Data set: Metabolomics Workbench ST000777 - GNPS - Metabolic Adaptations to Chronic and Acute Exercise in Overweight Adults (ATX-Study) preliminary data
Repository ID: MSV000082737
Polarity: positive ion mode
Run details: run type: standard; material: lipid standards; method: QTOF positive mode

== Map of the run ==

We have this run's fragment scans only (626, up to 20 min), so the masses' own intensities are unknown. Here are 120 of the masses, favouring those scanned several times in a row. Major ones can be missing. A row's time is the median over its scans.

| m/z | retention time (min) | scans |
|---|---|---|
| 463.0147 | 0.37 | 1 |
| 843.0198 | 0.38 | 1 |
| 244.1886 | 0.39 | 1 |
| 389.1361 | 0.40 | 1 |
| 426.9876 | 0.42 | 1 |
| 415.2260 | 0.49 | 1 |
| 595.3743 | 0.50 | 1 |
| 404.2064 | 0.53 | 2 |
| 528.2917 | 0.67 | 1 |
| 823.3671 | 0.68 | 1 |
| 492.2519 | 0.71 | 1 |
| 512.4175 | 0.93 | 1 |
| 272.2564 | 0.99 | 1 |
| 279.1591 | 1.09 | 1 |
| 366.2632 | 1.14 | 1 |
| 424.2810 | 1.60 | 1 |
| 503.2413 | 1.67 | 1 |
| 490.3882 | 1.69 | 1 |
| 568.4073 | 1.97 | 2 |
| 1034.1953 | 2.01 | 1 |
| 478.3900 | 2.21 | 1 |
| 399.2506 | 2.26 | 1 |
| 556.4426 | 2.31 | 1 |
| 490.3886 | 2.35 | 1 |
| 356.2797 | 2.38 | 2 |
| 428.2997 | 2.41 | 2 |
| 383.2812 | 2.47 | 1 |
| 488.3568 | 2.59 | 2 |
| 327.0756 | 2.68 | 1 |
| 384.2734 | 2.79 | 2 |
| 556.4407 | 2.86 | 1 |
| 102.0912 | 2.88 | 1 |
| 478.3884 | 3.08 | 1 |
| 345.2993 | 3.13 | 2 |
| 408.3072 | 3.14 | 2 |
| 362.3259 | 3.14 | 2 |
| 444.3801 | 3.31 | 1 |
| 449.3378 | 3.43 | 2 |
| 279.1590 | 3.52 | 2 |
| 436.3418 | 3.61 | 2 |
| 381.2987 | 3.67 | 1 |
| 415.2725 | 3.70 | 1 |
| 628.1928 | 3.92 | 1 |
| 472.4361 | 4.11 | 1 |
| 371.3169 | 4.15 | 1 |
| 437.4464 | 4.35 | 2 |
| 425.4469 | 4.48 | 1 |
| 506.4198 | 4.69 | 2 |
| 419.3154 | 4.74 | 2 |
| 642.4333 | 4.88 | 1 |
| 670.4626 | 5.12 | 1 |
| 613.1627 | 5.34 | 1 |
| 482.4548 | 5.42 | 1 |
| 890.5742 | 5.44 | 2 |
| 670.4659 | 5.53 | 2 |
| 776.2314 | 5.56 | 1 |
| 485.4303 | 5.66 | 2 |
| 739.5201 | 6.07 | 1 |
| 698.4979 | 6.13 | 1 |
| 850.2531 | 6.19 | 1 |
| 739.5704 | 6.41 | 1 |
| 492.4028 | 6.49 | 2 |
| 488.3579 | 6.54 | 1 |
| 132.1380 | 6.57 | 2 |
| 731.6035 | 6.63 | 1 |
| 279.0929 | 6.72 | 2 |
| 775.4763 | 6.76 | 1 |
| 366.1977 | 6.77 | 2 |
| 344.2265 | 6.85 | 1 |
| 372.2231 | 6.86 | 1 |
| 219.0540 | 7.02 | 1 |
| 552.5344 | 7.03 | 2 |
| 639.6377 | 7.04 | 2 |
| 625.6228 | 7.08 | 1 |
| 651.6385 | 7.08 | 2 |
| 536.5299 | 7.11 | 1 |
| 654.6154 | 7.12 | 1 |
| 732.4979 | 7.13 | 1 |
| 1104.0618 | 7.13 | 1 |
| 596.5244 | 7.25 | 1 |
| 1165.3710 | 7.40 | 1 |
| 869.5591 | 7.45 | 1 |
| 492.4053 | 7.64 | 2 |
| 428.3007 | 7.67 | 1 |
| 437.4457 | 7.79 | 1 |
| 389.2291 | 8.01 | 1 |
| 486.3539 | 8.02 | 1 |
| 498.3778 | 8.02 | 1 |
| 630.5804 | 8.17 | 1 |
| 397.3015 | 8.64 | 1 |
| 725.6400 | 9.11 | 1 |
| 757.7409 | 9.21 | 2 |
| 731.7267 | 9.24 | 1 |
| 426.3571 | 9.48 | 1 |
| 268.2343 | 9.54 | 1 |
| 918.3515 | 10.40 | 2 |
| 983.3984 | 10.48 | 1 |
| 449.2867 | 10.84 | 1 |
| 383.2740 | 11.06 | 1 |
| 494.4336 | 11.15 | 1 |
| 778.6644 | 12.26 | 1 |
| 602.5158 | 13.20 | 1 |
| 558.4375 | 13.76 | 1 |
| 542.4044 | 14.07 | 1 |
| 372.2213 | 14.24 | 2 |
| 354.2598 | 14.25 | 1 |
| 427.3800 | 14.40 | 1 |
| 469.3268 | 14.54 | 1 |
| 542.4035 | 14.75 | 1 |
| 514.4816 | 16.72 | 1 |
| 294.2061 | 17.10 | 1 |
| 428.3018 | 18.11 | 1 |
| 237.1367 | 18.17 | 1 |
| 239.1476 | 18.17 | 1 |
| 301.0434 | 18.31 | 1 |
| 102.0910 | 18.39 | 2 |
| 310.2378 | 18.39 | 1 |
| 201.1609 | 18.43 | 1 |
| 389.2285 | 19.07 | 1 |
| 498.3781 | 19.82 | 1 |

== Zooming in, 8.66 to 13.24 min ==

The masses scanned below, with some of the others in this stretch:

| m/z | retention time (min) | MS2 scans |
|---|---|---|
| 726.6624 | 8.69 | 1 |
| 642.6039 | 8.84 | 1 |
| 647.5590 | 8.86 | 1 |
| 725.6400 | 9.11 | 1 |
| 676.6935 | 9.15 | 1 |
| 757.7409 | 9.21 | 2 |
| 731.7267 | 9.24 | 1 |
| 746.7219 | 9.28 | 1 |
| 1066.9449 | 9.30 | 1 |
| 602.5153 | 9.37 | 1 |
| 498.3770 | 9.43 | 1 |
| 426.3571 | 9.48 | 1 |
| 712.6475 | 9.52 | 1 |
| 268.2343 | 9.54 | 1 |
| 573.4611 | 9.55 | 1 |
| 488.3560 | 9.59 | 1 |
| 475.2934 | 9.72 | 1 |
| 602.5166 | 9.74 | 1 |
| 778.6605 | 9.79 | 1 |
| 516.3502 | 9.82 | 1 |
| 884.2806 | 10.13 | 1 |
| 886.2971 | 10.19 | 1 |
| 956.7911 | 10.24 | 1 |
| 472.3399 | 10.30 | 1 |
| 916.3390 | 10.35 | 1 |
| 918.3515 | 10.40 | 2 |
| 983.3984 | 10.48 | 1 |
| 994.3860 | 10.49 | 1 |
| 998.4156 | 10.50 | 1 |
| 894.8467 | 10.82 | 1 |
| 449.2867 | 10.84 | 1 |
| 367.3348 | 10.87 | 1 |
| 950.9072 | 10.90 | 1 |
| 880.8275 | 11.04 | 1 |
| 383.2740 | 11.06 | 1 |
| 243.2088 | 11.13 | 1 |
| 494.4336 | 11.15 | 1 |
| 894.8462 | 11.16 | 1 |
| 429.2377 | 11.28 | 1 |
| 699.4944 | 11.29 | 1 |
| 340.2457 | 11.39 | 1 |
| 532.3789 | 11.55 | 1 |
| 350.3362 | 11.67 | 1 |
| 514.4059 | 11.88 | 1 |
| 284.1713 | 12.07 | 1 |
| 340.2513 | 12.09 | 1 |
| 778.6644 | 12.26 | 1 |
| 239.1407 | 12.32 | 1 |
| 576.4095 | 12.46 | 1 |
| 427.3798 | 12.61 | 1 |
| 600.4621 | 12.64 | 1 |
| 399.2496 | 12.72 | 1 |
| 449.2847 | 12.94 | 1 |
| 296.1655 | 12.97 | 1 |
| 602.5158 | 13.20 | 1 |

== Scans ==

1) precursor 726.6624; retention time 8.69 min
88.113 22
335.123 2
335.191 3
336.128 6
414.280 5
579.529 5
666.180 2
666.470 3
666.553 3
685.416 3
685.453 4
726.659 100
Tentative composition C44H88NO6+. A better scan would help confirm this.

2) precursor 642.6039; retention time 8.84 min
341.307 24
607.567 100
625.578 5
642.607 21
Tentative composition C39H80NO5+.
Fragment ions:
- 341.307 = C21H41O3+
- 607.567 = C39H75O4+
- 625.578 = C39H77O5+
- 642.607 = C39H80NO5+ (precursor)

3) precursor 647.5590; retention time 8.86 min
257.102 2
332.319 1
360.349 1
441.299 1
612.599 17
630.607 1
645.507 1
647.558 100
Tentative composition C39H76NaO5+.

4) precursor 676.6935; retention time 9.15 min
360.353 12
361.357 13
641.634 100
Reads as inorganic or metal-containing ion. Confidence 0.80.

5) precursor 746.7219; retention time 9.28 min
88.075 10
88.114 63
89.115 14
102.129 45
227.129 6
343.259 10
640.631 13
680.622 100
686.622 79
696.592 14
Small ions: 102.129 C6H16N+, 88.075 C4H10NO+. No confident formula. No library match.

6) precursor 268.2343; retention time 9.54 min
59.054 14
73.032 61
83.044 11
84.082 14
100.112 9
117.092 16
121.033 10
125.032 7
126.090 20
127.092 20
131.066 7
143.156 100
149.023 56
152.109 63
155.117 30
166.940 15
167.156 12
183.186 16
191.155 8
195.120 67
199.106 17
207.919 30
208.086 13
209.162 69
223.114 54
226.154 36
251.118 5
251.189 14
Losses from the precursor: C3H9N to 209.162. Small ions: 100.112 C6H14N+. No confident formula. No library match.

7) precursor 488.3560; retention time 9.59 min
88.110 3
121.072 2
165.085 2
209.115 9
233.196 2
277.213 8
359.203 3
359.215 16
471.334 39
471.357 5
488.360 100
Tentative composition C26H50NO7+. This spectrum alone may not be enough to confirm it. Confidence 0.58.
Structure candidates for C26H46O7 [M+NH4]+, most likely first:
- CC(C)(C)CC(C)(C)c1ccc(OCCOCCOCCOCCOCCOCCO)cc1 (0.40)
- something else (0.60)
Fragment ions:
- 471.334 = C26H47O7+
- 488.360 = C26H50NO7+ (precursor)

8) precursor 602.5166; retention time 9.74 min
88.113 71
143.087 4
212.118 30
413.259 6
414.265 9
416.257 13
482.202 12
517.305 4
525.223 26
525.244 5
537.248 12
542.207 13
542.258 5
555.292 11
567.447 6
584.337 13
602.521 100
Small ions: 143.087 C11H11+, 88.113 C5H14N+. No confident formula. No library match.

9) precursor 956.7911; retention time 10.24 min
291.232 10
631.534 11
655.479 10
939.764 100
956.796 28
Ion C59H106NO8+, likely [M+NH4]+ of C59H102O8; structure open. Confidence 0.75.
Fragment ions:
- 291.232 = C19H31O2+
- 631.534 = C40H71O5+
- 939.764 = C59H103O8+
- 956.796 = C59H106NO8+ (precursor)

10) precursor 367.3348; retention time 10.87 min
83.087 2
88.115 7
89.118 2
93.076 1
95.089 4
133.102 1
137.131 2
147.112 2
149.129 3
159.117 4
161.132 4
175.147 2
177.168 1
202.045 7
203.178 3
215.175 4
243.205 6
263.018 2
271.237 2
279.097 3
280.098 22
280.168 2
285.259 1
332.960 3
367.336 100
Small ions: 161.132 C12H17+, 159.117 C12H15+, 147.112 C6H15N2O2+. No confident formula. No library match.

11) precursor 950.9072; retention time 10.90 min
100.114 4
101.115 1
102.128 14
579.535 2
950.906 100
Tentative composition C60H120NO6+. Confidence 0.77.
Fragment ions:
- 579.535 = C37H71O4+
- 950.906 = C60H120NO6+ (precursor)

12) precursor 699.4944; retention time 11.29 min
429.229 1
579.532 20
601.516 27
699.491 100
Ion C37H73NaO8P+, likely [M+Na]+ of C37H73O8P; structure open. Confidence 0.80.
Fragment ions:
- 579.532 = C35H72NaO4+
- 601.516 = C37H70NaO4+
- 699.491 = C37H73NaO8P+ (precursor)

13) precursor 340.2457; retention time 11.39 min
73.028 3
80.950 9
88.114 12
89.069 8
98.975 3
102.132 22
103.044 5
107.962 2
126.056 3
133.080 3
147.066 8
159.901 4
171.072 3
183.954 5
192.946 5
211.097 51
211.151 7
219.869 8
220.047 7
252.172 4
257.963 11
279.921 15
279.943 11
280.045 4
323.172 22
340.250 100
Tentative composition C19H34NO4+. A better scan would help confirm this.

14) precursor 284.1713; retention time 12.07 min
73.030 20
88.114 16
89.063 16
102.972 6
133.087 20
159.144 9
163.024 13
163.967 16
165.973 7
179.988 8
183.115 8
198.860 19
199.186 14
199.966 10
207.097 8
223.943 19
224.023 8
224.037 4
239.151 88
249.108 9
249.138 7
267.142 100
Losses from the precursor: CH3NO to 239.151. Formula candidates: C11H26NO7+, score 0.11. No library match.

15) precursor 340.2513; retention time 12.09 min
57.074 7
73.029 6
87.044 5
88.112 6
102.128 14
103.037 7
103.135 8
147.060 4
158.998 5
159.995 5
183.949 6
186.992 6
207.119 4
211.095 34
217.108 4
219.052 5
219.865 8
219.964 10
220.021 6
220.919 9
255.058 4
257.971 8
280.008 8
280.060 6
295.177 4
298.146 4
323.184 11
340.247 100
Small ions: 102.128 C6H16N+, 88.112 C5H14N+, 87.044 C4H7O2+, 73.029 C3H5O2+. No confident formula. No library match.

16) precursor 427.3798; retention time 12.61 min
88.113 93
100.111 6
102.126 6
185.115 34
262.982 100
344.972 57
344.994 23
Small ions: 100.111 C6H14N+, 88.113 C5H14N+. No confident formula. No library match.

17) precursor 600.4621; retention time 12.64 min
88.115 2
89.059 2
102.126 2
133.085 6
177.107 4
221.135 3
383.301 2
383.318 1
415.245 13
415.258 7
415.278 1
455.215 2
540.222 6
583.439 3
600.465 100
Losses from the precursor: NH3 to 583.439. Small ions: 89.059 C4H9O2+. No confident formula. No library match.

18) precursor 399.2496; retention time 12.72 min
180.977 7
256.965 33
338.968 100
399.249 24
Tentative composition C18H40O7P+. Much of the strong signal is not assigned to this ion.

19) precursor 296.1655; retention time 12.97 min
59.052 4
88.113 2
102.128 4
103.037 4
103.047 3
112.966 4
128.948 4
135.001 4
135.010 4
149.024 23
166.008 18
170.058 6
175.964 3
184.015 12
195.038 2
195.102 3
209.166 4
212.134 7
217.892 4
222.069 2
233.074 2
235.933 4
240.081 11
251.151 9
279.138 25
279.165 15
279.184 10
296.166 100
Losses from the precursor: NH3 to 279.138. Small ions: 102.128 C6H16N+, 88.113 C5H14N+. No confident formula. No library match.

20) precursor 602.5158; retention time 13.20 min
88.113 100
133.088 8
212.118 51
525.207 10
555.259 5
Small ions: 88.113 C5H14N+. Formula candidates: C38H68NO4+, score 0.25. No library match.

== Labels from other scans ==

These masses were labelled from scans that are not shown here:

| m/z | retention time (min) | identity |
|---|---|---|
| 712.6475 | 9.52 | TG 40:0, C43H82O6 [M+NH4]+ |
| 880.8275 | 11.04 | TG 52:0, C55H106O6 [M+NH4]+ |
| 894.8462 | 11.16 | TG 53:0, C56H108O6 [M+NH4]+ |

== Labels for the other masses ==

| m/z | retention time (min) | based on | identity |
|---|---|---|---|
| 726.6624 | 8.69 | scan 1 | tentatively C44H88NO6+ |
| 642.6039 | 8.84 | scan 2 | tentatively C39H80NO5+ |
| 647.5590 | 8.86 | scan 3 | tentatively C39H76NaO5+ |
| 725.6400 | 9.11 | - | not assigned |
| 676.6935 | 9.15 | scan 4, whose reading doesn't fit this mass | not assigned |
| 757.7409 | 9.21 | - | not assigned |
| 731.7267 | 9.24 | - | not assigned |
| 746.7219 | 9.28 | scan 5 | not assigned |
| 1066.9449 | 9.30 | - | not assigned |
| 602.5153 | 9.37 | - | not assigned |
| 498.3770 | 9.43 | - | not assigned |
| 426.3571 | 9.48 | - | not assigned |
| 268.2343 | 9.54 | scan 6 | not assigned |
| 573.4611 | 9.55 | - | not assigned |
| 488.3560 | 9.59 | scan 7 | tentatively C26H50NO7+ |
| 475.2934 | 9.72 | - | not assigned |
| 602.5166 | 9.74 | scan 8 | not assigned |
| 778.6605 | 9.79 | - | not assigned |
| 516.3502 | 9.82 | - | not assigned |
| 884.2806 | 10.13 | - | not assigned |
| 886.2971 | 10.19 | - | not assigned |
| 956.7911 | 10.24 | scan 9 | probably C59H102O8 [M+NH4]+ |
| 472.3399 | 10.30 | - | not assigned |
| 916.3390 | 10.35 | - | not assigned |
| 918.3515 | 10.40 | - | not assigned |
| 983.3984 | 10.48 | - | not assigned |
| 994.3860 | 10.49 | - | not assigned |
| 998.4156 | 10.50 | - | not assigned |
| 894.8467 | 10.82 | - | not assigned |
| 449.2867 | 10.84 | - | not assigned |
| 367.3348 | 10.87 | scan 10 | not assigned |
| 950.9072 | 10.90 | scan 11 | tentatively C60H120NO6+ |
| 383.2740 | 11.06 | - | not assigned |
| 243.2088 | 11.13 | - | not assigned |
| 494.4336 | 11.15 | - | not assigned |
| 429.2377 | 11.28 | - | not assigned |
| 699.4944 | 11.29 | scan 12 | probably C37H73O8P [M+Na]+ |
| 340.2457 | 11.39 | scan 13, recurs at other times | tentatively C19H34NO4+ (perhaps background, or a peak's tail) |
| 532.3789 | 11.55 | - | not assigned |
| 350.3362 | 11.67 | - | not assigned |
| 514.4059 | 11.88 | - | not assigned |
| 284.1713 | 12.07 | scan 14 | not assigned |
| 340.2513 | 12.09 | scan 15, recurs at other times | not assigned (perhaps background, or a peak's tail) |
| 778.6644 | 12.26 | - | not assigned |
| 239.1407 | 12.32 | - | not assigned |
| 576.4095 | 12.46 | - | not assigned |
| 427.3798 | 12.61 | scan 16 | not assigned |
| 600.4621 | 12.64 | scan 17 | not assigned |
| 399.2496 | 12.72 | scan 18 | tentatively C18H40O7P+ (the spectrum may be mixed) |
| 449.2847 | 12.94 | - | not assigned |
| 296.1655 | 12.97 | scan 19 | not assigned |
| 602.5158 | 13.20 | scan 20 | not assigned |